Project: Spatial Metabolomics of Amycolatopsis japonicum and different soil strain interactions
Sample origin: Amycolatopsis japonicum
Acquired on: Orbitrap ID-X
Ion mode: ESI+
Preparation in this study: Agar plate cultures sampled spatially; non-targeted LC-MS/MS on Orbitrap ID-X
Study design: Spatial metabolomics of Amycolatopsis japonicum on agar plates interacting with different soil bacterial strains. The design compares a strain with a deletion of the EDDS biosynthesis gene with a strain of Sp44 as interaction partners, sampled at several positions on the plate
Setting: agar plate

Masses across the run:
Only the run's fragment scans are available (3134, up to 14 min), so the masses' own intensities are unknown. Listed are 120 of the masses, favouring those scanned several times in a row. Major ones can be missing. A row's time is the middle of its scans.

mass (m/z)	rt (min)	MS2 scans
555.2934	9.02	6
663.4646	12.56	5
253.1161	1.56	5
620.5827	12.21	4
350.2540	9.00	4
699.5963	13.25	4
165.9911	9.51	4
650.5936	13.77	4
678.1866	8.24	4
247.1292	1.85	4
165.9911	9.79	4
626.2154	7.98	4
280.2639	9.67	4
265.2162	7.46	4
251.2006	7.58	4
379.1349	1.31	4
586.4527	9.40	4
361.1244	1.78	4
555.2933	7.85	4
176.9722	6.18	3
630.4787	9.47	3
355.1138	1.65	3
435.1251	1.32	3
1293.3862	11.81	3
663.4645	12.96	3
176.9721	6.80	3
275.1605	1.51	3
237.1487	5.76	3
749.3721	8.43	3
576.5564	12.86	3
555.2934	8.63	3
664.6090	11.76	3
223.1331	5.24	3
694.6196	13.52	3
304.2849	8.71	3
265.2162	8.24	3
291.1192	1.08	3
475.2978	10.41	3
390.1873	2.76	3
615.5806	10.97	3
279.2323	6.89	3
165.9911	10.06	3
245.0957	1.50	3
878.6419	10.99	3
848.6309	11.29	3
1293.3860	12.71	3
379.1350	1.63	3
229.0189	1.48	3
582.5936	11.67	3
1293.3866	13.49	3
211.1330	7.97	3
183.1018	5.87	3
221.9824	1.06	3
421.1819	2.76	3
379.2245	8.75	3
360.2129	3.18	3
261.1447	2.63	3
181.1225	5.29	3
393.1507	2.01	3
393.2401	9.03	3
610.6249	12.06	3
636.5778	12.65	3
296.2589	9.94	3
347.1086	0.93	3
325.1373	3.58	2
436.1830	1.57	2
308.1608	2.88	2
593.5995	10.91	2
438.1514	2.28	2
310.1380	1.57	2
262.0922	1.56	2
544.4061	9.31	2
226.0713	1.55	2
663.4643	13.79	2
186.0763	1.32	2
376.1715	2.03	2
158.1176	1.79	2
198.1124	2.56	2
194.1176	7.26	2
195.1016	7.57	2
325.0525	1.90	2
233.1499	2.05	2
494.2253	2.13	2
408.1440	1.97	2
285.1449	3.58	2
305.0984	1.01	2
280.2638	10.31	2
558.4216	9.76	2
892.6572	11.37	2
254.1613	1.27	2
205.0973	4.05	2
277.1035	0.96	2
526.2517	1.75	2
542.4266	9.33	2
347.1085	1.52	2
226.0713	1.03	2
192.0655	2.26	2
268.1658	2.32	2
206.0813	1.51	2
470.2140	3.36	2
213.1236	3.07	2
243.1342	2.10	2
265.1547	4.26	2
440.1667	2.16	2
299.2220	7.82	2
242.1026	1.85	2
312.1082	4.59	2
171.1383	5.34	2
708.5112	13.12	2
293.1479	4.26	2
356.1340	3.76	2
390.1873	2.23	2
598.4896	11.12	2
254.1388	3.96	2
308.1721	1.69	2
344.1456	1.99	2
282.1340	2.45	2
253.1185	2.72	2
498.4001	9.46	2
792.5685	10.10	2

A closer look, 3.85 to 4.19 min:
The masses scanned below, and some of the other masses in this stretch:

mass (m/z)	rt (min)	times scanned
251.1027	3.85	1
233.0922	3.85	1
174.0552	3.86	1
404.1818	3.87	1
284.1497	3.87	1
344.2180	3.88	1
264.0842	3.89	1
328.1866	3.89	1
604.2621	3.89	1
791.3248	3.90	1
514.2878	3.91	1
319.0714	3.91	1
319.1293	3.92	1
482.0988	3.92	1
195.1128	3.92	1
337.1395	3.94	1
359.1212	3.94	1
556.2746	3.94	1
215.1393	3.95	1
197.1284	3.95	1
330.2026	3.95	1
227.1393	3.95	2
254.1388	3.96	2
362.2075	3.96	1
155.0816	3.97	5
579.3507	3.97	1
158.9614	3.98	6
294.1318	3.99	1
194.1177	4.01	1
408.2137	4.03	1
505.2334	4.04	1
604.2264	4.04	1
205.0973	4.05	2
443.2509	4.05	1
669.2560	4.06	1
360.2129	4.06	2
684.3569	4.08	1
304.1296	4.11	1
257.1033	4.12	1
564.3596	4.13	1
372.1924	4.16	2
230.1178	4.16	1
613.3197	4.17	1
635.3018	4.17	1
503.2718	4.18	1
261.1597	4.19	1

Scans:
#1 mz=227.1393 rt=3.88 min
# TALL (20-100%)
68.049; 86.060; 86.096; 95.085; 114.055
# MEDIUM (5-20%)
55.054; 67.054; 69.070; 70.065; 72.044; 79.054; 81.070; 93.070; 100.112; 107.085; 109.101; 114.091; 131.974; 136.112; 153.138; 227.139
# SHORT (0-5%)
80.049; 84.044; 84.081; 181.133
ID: Level 3: C11H18N2O3 | [M+H]+ | cyclo(L-Leu-L-4-Hyp) or isomer | CC(C)CC1NC(=O)C2CC(O)CN2C1=O.
Assigned peaks:
  227.139 = C11H19N2O3+ (precursor)
  181.133 = C10H17N2O+ loss of CH2O2
  153.138 = C9H17N2+ loss of C2H2O3
  136.112 = C9H14N+ loss of C2H5NO3
  114.091 = C6H12NO+
  114.055 = C5H8NO2+
  107.085 = C8H11+
  93.070 = C7H9+
  86.096 = C5H12N+
  86.060 = C4H8NO+
  81.070 = C6H9+
  80.049 = C5H6N+
  72.044 = C3H6NO+
  70.065 = C4H8N+
  69.070 = C5H9+
  68.049 = C4H6N+
  67.054 = C5H7+

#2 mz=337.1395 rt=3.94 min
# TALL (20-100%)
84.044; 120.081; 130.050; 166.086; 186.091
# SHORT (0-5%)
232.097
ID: C16H21N2O6+; most likely C16H20N2O6 as [M+H]+. No structure assigned. Confidence 1.00. Class: Carboxylic acids and derivatives.
Assigned peaks:
  232.097 = C13H14NO3+
  186.091 = C12H12NO+
  166.086 = C9H12NO2+
  130.050 = C5H8NO3+
  120.081 = C8H10N+
  84.044 = C4H6NO+
Candidates for C16H20N2O6 [M+H]+, with the chance of each:
  0.19 CC(=O)NC(CCC(=O)NC(Cc1ccccc1)C(=O)O)C(=O)O (in silico)
  0.81 something else

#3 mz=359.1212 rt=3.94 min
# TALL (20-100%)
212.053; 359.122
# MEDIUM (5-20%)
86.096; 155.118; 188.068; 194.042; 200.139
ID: Appears at about the same time as scan 2, and the two masses fit one molecule, C16H20N2O6, as [M+H]+ there and [M+Na]+ here. The ion is then C16H20N2NaO6+.
Assigned peaks:
  359.122 = C16H20N2NaO6+ (precursor)
  212.053 = C7H11NNaO5+
  194.042 = C7H9NNaO4+
  188.068 = C9H11NNaO2+
  155.118 = C8H15N2O+
  86.096 = C5H12N+

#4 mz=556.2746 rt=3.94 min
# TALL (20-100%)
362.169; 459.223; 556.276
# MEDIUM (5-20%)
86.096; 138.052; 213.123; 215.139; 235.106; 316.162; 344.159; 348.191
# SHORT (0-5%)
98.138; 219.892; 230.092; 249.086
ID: C26H39N5NaO7+; most likely C26H39N5O7 as [M+Na]+. No structure assigned. Confidence 0.98.
Assigned peaks:
  556.276 = C26H39N5NaO7+ (precursor)
  362.169 = C16H25N3NaO5+
  348.191 = C18H26N3O4+
  249.086 = C12H13N2O4+
  235.106 = C10H16N2NaO3+
  230.092 = C12H12N3O2+
  215.139 = C10H19N2O3+
  213.123 = C10H17N2O3+
  86.096 = C5H12N+
Candidates for C26H39N5O7 [M+Na]+, with the chance of each:
  0.09 CCC(C)C(NC(=O)C1CCCN1C(=O)C1CCC(=O)N1)C(=O)N1CCCC1C(=O)N1CCCC1C(=O)O (in silico)
  0.04 CC(C)CC(NC(=O)C1CCCN1C(=O)C1CCC(=O)N1)C(=O)N1CCCC1C(=O)N1CCCC1C(=O)O (in silico)
  0.87 something else

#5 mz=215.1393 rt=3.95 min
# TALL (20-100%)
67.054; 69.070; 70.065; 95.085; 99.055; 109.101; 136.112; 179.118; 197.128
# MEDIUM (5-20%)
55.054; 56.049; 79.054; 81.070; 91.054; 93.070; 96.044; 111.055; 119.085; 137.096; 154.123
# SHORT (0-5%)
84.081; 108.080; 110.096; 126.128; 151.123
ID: The ion is C10H19N2O3+. Confidence 1.00.
Assigned peaks:
  197.128 = C10H17N2O2+ loss of H2O
  179.118 = C10H15N2O+ loss of 2 H2O
  154.123 = C9H16NO+ loss of CH3NO2
  151.123 = C9H15N2+ loss of CH2O2 + H2O
  137.096 = C9H13O+ loss of CH6N2O2
  136.112 = C9H14N+ loss of CH5NO3
  126.128 = C8H16N+ loss of C2H3NO3
  119.085 = C9H11+
  111.055 = C5H7N2O+
  110.096 = C7H12N+
  109.101 = C8H13+
  108.080 = C7H10N+
  99.055 = C4H7N2O+
  96.044 = C5H6NO+
  95.085 = C7H11+
  93.070 = C7H9+
  91.054 = C7H7+
  84.081 = C5H10N+
  81.070 = C6H9+
  79.054 = C6H7+
  70.065 = C4H8N+
  69.070 = C5H9+
  67.054 = C5H7+
  56.049 = C3H6N+
  55.054 = C4H7+

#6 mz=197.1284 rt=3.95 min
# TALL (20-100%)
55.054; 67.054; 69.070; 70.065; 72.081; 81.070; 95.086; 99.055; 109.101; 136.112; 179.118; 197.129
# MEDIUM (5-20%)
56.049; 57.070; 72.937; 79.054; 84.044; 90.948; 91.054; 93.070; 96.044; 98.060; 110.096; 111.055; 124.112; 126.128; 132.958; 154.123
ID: The ion is C10H17N2O2+. Confidence 1.00.
Assigned peaks:
  197.129 = C10H17N2O2+ (precursor)
  179.118 = C10H15N2O+ loss of H2O
  154.123 = C9H16NO+ loss of HNCO
  136.112 = C9H14N+ loss of CH3NO2
  126.128 = C8H16N+ loss of C2HNO2
  124.112 = C8H14N+ loss of C2H3NO2
  111.055 = C5H7N2O+ loss of C5H10O
  110.096 = C7H12N+ loss of C3H5NO2
  109.101 = C8H13+ loss of C2H4N2O2
  99.055 = C4H7N2O+ loss of C6H10O
  98.060 = C5H8NO+ loss of C5H9NO
  96.044 = C5H6NO+
  95.086 = C7H11+
  93.070 = C7H9+
  91.054 = C7H7+
  84.044 = C4H6NO+
  81.070 = C6H9+
  79.054 = C6H7+
  72.081 = C4H10N+
  70.065 = C4H8N+
  69.070 = C5H9+
  67.054 = C5H7+
  57.070 = C4H9+
  56.049 = C3H6N+
  55.054 = C4H7+

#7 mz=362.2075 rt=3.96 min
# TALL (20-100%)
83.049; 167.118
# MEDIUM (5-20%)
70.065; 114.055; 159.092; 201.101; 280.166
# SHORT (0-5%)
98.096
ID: Best ion formula, uncertain: C19H28N3O4+. Confidence 0.61.
Assigned peaks:
  280.166 = C14H22N3O3+ loss of C5H6O
  201.101 = C12H13N2O+
  167.118 = C9H15N2O+
  159.092 = C10H11N2+
  114.055 = C5H8NO2+
  98.096 = C6H12N+
  83.049 = C5H7O+
  70.065 = C4H8N+

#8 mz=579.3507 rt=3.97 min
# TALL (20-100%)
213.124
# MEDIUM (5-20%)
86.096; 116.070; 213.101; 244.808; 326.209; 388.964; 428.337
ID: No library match. No formula scored well. Small ions: 116.070 C5H10NO2+, 86.096 C5H12N+.

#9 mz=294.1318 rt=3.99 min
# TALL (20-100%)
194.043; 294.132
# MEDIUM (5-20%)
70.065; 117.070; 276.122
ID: The ion is C13H21NNaO5+. Confidence 0.94.
Assigned peaks:
  294.132 = C13H21NNaO5+ (precursor)
  194.043 = C7H9NNaO4+
  117.070 = C9H9+
  70.065 = C4H8N+

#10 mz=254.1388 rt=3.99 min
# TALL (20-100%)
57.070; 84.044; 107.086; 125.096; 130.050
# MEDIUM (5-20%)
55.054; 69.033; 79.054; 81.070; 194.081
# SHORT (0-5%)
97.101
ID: The ion is C13H20NO4+. Confidence 1.00. Class: Carboxylic acids and derivatives.
Assigned peaks:
  194.081 = C10H12NO3+ loss of C3H8O
  130.050 = C5H8NO3+
  125.096 = C8H13O+
  107.086 = C8H11+
  97.101 = C7H13+
  84.044 = C4H6NO+
  81.070 = C6H9+
  79.054 = C6H7+
  69.033 = C4H5O+
  57.070 = C4H9+
  55.054 = C4H7+

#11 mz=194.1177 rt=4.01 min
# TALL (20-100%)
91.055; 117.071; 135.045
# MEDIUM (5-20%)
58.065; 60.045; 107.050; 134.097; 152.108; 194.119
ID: C11H16NO2+; most likely C11H15NO2 as [M+H]+. No structure assigned. Confidence 0.94.
Assigned peaks:
  194.119 = C11H16NO2+ (precursor)
  135.045 = C8H7O2+ loss of C3H9N
  134.097 = C9H12N+ loss of C2H4O2
  117.071 = C9H9+ loss of C2H7NO2
  107.050 = C7H7O+ loss of C4H9NO
  91.055 = C7H7+
  60.045 = C2H6NO+
  58.065 = C3H8N+
Candidates for C11H15NO2 [M+H]+, with the chance of each:
  0.14 (2-amino-3-phenylpropyl) acetate, CC(=O)OCC(N)Cc1ccccc1 (in silico)
  0.86 something else

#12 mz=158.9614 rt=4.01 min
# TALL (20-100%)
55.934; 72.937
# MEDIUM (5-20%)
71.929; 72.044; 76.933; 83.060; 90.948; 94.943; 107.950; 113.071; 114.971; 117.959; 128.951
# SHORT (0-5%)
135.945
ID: Reads as salt cluster ion. Confidence 0.80.

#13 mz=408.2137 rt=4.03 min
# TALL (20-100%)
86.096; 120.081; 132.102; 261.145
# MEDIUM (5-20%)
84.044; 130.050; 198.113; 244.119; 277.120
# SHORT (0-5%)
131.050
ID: C20H30N3O6+; most likely C20H29N3O6 as [M+H]+. No structure assigned. Confidence 0.99. Class: Carboxylic acids and derivatives.
Assigned peaks:
  261.145 = C11H21N2O5+
  198.113 = C10H16NO3+
  132.102 = C6H14NO2+
  131.050 = C9H7O+
  130.050 = C5H8NO3+
  120.081 = C8H10N+
  86.096 = C5H12N+
  84.044 = C4H6NO+
Candidates for C20H29N3O6 [M+H]+, with the chance of each:
  0.16 CC(C)CC(NC(=O)CCC(NC(=O)C(N)Cc1ccccc1)C(=O)O)C(=O)O (in silico)
  0.84 something else

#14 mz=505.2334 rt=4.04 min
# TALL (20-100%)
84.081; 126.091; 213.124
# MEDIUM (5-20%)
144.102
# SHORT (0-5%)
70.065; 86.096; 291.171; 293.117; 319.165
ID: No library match. Tentative formulas, best first: C29H33N2O6+, score 0.66. If C29H33N2O6+: assigned product ions: 319.165 C17H23N2O4+, 293.117 C19H17O3+, 291.171 C16H23N2O3+, 213.124 C10H17N2O3+, 144.102 C7H14NO2+, 126.091 C7H12NO+, 86.096 C5H12N+, 84.081 C5H10N+, 70.065 C4H8N+.

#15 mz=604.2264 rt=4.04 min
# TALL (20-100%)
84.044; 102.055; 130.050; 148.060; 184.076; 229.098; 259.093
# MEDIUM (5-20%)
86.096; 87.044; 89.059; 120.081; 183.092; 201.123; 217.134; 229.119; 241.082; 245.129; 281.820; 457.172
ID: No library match. No formula scored well. Small ions: 148.060 C5H10NO4+, 130.050 C5H8NO3+, 120.081 C8H10N+, 102.055 C4H8NO2+, 89.059 C4H9O2+, 87.044 C4H7O2+, 86.096 C5H12N+, 84.044 C4H6NO+. Possible markers: 89.059 (polyethylene glycol unit), 84.044 (glutamate or glutamine fragment).

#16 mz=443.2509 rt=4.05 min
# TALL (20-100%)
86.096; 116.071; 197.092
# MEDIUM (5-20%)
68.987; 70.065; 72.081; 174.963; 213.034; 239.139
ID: C20H35N4O7+; most likely C20H34N4O7 as [M+H]+. No structure assigned. Confidence 0.81.
Assigned peaks:
  239.139 = C12H19N2O3+
  197.092 = C9H13N2O3+
  116.071 = C5H10NO2+
  86.096 = C5H12N+
  72.081 = C4H10N+
  70.065 = C4H8N+

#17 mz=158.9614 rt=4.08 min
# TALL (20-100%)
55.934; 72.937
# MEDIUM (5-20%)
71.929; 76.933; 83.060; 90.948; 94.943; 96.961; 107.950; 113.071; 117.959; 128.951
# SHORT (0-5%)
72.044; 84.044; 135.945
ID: Reads as salt cluster ion. Confidence 0.80.

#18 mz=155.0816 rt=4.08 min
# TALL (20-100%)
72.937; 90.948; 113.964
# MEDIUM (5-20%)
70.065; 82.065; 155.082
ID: Best ion formula, uncertain: C7H11N2O2+. Much of the strong signal is not assigned to this ion.

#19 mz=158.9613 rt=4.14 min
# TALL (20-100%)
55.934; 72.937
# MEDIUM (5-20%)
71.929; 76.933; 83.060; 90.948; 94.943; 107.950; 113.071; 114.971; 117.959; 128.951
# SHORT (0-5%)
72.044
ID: Reads as salt cluster ion. Confidence 0.80.

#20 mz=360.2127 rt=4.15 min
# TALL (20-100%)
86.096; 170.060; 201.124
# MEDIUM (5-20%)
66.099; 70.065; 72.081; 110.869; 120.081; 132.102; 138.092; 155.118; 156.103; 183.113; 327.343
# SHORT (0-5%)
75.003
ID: [M+H]+ of C16H29N3O6; a weak lead is Leu-Asp-Ile, CCC(C)C(NC(=O)C(CC(=O)O)NC(=O)C(N)CC(C)C)C(=O)O or something close to it. Confidence 0.51.
Assigned peaks:
  201.124 = C9H17N2O3+
  183.113 = C9H15N2O2+
  170.060 = C11H8NO+
  156.103 = C8H14NO2+
  155.118 = C8H15N2O+
  138.092 = C8H12NO+
  132.102 = C6H14NO2+
  120.081 = C8H10N+
  86.096 = C5H12N+
  72.081 = C4H10N+
  70.065 = C4H8N+

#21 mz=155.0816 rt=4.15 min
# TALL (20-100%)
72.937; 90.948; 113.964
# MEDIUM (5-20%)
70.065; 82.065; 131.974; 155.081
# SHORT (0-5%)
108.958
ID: Best ion formula, uncertain: C7H11N2O2+. Much of the strong signal is not assigned to this ion.

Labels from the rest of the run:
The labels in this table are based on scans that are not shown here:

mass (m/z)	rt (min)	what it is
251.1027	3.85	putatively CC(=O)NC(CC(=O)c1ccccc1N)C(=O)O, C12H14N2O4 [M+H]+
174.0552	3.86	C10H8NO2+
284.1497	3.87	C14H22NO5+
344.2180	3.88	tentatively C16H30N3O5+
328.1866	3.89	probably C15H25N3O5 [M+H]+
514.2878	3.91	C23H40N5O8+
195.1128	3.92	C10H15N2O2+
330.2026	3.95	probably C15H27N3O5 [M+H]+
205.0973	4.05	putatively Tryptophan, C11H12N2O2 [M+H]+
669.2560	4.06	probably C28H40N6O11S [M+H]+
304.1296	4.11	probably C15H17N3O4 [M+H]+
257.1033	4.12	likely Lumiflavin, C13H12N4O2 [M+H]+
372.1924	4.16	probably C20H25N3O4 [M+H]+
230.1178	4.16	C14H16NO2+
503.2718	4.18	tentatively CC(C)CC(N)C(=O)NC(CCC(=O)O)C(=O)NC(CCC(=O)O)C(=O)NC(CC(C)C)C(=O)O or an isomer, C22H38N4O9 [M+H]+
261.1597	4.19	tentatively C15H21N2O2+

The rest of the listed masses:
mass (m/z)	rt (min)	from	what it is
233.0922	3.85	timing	probably [M+H-H2O]+ of the molecule that gives 251.1027 (putatively CC(=O)NC(CC(=O)c1ccccc1N)C(=O)O)
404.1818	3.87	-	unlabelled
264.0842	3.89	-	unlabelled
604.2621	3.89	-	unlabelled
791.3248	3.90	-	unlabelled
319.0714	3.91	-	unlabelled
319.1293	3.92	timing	probably [M+H-H2O]+ of the molecule that gives 337.1395 (C16H20N2O6)
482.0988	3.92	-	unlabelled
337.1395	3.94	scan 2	probably C16H20N2O6 [M+H]+
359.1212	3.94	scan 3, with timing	probably [M+Na]+ of the molecule that gives 337.1395 (C16H20N2O6)
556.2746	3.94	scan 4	probably C26H39N5O7 [M+Na]+
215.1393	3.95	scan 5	C10H19N2O3+
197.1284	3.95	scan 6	C10H17N2O2+
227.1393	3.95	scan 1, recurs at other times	tentatively cyclo(L-Leu-L-4-Hyp) or an isomer, C11H18N2O3 [M+H]+ (perhaps background, or a peak's tail)
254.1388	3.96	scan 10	C13H20NO4+
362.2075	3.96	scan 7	tentatively C19H28N3O4+
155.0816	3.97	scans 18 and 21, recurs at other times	tentatively C7H11N2O2+ (the spectrum may be mixed) (perhaps background, or a peak's tail)
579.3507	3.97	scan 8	unlabelled
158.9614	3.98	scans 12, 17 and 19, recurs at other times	probably a salt cluster ion (perhaps background, or a peak's tail)
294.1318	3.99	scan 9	C13H21NNaO5+
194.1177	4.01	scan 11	probably C11H15NO2 [M+H]+
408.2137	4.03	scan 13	probably C20H29N3O6 [M+H]+
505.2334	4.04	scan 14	unlabelled
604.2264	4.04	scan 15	unlabelled
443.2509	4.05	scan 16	probably C20H34N4O7 [M+H]+
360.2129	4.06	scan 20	tentatively Leu-Asp-Ile or an isomer, C16H29N3O6 [M+H]+
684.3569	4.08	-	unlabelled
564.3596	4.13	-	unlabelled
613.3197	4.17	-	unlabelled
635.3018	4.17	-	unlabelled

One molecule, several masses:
- At 3.85 min, 2 masses probably come from one molecule, putatively CC(=O)NC(CC(=O)c1ccccc1N)C(=O)O (C12H14N2O4): 251.1027 [M+H]+ and 233.0922 [M+H-H2O]+.
- At 3.94 min, 3 masses probably come from one molecule, C16H20N2O6: 337.1395 [M+H]+, 359.1212 [M+Na]+ and 319.1293 [M+H-H2O]+.